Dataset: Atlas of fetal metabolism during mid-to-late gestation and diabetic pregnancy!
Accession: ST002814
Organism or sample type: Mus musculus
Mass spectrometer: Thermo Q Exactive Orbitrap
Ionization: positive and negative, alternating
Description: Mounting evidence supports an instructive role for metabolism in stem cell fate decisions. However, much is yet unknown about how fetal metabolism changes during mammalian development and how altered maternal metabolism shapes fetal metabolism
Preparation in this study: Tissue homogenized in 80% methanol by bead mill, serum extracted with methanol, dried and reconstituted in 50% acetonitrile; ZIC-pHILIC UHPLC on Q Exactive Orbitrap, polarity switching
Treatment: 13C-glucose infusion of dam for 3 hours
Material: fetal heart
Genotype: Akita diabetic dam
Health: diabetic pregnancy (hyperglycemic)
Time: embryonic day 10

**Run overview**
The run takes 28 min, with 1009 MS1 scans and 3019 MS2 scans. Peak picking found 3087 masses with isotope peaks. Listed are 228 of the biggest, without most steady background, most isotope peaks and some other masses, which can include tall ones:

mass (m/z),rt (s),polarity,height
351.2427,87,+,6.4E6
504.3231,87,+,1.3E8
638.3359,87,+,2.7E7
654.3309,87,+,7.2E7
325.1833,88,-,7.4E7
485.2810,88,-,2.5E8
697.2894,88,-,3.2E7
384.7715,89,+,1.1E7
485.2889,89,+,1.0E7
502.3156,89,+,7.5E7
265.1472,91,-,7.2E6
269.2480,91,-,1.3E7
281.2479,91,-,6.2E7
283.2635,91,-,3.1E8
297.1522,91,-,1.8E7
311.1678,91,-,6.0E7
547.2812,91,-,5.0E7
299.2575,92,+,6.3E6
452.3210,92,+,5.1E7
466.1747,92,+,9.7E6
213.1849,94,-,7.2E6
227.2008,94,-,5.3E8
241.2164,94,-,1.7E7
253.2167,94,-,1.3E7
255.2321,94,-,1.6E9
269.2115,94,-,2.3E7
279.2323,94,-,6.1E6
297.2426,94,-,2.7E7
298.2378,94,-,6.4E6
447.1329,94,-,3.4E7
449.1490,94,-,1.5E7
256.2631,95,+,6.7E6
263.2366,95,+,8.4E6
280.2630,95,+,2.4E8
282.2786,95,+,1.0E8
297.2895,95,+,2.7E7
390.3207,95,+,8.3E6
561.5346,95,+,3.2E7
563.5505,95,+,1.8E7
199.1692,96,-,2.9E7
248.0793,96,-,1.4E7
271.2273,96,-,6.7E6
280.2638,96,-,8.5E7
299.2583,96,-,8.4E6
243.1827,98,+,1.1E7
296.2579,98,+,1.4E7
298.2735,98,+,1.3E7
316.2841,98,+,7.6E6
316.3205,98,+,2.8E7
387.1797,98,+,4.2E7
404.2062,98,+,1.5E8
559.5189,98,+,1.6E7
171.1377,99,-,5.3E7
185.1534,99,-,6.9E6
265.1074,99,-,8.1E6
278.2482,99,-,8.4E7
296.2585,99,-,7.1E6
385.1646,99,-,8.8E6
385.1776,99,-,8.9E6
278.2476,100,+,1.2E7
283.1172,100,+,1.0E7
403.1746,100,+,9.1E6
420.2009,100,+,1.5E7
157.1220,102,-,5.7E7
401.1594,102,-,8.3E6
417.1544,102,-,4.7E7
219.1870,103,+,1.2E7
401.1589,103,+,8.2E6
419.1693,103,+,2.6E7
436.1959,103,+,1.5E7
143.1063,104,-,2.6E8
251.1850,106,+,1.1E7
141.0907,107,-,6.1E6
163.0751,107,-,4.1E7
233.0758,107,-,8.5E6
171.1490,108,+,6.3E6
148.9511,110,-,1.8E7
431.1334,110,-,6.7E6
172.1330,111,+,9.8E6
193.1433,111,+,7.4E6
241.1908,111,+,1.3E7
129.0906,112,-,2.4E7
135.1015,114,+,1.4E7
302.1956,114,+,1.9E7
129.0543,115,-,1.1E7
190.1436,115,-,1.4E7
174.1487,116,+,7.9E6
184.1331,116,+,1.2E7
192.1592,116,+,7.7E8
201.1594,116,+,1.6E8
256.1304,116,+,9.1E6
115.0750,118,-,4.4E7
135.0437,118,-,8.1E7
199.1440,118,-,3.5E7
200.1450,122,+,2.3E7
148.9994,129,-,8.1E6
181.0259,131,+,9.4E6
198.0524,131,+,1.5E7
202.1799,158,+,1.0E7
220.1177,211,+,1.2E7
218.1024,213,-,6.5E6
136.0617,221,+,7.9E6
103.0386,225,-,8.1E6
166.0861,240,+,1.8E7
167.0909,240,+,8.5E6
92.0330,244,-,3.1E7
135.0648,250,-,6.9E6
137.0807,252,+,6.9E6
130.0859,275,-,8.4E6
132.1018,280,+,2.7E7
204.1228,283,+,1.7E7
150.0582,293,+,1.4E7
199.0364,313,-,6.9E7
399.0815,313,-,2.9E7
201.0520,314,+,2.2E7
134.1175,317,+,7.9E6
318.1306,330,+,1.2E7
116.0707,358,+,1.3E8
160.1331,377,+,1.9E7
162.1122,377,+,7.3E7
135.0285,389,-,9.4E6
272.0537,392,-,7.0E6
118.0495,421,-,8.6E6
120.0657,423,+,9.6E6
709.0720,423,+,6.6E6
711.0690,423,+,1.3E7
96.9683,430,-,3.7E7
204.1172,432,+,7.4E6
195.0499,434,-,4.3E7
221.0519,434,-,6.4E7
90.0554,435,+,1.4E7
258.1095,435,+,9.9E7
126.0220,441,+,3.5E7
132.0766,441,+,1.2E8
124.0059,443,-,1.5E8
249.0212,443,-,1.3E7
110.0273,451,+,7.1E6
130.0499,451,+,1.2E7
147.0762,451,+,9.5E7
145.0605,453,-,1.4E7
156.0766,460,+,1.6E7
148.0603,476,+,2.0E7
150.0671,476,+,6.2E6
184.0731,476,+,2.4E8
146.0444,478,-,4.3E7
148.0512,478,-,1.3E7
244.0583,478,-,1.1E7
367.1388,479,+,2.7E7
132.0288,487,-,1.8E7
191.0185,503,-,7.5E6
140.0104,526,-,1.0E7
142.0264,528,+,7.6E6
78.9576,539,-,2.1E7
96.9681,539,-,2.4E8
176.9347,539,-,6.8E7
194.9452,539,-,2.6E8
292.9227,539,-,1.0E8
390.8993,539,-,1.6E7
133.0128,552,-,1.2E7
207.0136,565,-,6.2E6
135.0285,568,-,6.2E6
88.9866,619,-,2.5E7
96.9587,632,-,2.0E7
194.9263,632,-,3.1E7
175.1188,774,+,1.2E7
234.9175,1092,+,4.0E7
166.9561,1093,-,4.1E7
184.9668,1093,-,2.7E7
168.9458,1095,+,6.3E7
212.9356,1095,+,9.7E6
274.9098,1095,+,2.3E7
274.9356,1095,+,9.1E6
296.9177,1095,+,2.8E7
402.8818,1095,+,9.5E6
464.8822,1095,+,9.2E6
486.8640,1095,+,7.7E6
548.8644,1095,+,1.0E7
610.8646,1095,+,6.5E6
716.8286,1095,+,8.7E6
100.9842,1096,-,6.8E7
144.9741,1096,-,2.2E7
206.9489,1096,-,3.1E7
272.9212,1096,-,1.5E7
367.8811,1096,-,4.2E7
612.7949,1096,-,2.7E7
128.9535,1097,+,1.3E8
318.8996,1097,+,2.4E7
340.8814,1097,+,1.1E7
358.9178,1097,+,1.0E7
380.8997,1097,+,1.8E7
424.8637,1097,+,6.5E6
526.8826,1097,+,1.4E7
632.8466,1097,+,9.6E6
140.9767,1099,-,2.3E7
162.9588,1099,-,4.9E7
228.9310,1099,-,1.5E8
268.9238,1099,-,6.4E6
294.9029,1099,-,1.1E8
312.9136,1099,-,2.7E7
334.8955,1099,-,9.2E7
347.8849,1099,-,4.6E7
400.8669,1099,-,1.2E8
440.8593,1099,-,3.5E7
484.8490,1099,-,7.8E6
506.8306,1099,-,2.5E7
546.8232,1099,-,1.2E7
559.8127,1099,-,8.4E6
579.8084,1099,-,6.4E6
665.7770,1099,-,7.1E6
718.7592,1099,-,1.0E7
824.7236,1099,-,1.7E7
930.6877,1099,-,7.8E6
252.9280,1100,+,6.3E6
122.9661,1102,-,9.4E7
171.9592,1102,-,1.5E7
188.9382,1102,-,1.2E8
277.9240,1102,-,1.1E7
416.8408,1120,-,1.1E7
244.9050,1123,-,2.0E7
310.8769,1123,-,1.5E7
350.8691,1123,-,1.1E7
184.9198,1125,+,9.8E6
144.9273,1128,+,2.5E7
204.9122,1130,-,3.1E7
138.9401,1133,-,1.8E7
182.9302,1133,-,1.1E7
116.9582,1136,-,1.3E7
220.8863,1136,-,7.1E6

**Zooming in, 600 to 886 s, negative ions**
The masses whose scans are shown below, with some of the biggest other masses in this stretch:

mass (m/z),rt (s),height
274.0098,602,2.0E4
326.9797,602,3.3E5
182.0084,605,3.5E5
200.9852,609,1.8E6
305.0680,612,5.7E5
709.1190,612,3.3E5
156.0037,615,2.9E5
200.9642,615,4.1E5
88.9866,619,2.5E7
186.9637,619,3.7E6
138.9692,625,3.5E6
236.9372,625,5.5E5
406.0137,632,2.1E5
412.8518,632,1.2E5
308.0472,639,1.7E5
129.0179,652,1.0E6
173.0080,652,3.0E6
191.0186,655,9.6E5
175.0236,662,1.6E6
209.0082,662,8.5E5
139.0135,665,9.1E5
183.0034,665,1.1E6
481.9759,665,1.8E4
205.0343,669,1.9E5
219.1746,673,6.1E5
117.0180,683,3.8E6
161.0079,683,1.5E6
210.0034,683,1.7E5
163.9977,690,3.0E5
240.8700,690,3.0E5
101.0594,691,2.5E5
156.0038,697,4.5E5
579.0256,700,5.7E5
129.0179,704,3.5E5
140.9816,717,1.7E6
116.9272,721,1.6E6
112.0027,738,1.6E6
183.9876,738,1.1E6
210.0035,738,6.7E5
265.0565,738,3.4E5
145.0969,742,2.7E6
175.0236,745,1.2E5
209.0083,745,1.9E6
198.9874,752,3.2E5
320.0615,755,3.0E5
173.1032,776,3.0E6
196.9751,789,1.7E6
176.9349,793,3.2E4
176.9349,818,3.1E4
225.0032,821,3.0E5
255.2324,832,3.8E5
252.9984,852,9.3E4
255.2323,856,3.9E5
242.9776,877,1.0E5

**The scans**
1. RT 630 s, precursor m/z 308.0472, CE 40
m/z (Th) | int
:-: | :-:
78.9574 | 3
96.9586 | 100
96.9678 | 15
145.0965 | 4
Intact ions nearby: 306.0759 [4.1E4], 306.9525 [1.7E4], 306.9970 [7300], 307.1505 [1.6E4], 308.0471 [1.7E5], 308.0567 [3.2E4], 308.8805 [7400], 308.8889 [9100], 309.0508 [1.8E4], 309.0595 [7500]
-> Reads as inorganic or metal-containing ion.

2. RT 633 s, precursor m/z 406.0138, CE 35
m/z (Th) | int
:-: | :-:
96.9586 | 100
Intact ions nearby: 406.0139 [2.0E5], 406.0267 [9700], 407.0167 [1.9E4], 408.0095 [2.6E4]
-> Reads as inorganic or metal-containing ion.

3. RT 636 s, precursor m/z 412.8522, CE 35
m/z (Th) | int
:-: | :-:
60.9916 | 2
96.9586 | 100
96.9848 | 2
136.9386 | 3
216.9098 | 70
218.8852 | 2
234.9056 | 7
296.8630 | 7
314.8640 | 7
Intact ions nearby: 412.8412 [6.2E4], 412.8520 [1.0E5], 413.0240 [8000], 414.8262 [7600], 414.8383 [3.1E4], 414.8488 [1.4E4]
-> Reads as inorganic or metal-containing ion.

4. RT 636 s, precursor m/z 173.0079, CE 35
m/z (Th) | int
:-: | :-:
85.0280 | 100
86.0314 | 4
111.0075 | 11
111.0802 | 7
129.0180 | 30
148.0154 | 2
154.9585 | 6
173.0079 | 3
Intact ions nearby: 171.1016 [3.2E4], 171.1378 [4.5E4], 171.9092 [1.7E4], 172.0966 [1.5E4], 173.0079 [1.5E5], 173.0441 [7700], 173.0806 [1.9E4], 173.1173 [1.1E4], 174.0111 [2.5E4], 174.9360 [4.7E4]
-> Losses from the precursor: CO2 to 129.0180. Composition C6H5O6-; not identified further. A better scan would help confirm this.

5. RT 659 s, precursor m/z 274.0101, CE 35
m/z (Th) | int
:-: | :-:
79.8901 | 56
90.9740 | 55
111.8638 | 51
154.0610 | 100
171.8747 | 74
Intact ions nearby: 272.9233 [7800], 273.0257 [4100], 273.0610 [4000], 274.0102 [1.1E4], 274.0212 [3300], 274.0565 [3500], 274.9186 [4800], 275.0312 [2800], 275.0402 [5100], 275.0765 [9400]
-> Reads as inorganic or metal-containing ion.

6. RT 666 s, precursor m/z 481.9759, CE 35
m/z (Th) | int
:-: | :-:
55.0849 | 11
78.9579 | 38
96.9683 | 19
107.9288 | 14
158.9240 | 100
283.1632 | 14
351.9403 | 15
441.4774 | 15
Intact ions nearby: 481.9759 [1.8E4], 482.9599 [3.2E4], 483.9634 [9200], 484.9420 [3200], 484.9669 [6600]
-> Tentative composition C9H15N3O14P3-. Much of the strong signal is not assigned to this ion.

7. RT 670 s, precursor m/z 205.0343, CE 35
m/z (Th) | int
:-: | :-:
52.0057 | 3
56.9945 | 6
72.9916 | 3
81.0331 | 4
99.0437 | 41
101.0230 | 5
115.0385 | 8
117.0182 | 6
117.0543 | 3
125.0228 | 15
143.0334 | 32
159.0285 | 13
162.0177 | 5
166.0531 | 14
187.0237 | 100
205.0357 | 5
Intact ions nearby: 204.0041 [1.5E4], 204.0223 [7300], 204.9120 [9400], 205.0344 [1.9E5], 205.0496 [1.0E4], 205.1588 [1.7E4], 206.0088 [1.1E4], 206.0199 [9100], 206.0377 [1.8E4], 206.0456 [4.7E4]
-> Losses from the precursor: H2O to 187.0237, CH2O2 to 159.0285. Tentative composition C7H9O7-. This spectrum alone may not be enough to confirm it.

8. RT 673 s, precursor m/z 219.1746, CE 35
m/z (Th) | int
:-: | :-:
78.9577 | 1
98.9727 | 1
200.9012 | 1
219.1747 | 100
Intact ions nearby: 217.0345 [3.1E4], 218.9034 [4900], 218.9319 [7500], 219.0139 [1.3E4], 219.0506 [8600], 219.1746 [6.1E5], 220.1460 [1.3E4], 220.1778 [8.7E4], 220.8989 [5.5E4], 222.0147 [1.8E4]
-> Tentative composition C15H23O-. A better scan would help confirm this.

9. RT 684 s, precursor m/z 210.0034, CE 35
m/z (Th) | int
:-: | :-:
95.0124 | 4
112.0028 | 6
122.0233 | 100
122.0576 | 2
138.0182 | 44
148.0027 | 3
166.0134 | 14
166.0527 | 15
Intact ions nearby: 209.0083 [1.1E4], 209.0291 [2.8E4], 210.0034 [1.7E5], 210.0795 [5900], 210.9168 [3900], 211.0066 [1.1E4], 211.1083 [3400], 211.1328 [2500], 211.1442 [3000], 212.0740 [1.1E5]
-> Losses from the precursor: CO2 to 166.0134. Tentative composition C8H4NO6-.

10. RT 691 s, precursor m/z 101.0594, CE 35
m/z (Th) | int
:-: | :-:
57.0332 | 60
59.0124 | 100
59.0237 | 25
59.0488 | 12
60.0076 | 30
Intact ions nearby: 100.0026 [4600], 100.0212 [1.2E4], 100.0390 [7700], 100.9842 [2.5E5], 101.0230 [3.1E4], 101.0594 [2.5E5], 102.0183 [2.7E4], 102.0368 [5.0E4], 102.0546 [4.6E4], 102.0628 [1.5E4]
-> Losses from the precursor: C3H6 to 59.0124. The spectrum may be mixed.

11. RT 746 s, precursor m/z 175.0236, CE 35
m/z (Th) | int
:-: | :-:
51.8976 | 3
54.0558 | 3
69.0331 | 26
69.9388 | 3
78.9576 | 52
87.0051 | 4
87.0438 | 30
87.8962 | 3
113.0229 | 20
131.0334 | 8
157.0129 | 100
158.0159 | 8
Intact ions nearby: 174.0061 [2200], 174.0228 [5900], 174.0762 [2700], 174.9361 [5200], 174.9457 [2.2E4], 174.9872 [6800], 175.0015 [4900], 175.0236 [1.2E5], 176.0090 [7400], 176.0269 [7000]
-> Losses from the precursor: H2O to 157.0129. Composition C6H7O6-; not identified further. A better scan would help confirm this.

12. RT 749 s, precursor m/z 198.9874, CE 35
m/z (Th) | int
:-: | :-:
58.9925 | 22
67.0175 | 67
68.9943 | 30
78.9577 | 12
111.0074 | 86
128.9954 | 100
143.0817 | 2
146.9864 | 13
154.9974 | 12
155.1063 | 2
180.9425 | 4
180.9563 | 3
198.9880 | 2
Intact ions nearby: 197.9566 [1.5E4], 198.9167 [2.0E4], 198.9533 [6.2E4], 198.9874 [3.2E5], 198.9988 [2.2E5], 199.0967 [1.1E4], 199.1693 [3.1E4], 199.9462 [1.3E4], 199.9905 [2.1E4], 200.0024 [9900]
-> Tentative composition C7H3O7-. The spectrum may be mixed.

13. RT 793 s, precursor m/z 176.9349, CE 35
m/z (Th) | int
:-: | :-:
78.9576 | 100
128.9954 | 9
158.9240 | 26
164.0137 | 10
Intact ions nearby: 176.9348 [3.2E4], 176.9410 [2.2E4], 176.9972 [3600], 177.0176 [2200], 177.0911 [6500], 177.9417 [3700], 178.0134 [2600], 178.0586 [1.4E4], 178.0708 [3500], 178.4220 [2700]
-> Reads as inorganic or metal-containing ion. A better scan would help confirm this. The spectrum may be mixed.

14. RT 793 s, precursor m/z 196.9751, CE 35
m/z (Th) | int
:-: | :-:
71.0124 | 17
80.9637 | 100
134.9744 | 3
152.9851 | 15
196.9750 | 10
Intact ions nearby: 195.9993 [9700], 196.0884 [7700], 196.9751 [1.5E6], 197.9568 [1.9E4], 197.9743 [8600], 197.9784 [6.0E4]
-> Reads as inorganic or metal-containing ion.

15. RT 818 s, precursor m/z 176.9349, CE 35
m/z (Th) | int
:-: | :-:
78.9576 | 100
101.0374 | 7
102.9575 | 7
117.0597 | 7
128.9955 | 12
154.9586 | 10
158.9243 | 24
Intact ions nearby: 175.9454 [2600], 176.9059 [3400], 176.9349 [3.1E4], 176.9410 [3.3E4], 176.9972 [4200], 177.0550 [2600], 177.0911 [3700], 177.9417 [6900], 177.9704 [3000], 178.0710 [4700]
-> Reads as inorganic or metal-containing ion. The spectrum may be mixed.

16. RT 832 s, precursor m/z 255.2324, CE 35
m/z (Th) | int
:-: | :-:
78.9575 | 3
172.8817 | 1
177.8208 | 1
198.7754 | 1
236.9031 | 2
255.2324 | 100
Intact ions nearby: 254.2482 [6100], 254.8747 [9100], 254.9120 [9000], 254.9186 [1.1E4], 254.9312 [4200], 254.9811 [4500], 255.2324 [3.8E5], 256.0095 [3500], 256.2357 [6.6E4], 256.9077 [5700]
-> Tentative composition C16H31O2-.

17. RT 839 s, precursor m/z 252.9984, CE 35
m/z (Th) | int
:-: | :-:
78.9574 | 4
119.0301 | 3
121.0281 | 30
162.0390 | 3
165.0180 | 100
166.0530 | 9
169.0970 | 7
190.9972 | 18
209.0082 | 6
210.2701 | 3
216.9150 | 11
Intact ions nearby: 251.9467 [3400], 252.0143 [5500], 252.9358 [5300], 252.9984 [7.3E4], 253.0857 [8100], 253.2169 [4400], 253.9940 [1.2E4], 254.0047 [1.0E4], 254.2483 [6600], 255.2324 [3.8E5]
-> Composition C10H5O8-; not identified further.

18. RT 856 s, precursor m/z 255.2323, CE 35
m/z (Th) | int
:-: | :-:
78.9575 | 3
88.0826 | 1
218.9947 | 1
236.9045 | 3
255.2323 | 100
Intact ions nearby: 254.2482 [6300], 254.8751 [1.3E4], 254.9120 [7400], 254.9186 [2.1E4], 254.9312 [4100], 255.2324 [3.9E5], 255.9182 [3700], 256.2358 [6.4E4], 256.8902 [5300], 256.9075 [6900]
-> Tentative composition C16H31O2-.

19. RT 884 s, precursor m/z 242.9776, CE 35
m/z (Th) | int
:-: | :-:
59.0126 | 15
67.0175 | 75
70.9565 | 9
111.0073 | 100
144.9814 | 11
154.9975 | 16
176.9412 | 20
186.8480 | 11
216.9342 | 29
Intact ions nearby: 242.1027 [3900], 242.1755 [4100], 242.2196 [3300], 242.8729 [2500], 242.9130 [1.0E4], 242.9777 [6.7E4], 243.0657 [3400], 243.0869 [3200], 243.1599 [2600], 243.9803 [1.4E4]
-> Ion C8H3O9-, likely [M-H]- of C8H4O9; structure open.

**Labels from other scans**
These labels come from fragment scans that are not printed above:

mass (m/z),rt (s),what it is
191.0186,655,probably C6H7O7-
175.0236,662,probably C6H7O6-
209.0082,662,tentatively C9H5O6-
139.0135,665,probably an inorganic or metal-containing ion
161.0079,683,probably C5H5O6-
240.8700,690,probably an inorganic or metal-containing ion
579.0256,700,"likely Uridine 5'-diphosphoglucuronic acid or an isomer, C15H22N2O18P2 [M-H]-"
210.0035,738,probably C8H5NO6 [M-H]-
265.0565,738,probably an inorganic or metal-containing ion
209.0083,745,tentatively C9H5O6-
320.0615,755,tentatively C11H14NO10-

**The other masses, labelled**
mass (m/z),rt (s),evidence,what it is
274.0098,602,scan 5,probably an inorganic or metal-containing ion
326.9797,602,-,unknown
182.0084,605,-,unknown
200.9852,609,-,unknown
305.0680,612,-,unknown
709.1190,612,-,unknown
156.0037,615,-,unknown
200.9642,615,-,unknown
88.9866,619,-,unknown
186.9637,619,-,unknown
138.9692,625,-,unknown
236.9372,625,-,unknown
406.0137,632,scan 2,probably an inorganic or metal-containing ion
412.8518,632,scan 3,probably an inorganic or metal-containing ion
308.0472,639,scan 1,probably an inorganic or metal-containing ion
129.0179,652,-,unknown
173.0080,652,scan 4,probably C6H5O6-
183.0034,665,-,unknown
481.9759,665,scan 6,tentatively C9H15N3O14P3- (the spectrum may be mixed)
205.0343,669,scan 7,tentatively C7H9O7-
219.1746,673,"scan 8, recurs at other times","tentatively C15H23O- (perhaps background, or a peak's tail)"
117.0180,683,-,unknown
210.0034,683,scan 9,tentatively C8H4NO6-
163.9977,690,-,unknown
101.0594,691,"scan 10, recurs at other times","unknown (perhaps background, or a peak's tail)"
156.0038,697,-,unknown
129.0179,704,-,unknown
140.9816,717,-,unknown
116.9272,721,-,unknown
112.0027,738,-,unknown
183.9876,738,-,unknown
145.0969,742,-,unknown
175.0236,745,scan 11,probably C6H7O6-
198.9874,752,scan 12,tentatively C7H3O7- (the spectrum may be mixed)
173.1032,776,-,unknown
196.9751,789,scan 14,probably an inorganic or metal-containing ion
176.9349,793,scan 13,probably an inorganic or metal-containing ion
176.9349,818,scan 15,probably an inorganic or metal-containing ion
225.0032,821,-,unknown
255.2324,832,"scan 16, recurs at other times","tentatively C16H31O2- (perhaps background, or a peak's tail)"
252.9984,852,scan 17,probably C10H5O8-
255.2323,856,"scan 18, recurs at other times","tentatively C16H31O2- (perhaps background, or a peak's tail)"
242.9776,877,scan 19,probably C8H4O9 [M-H]-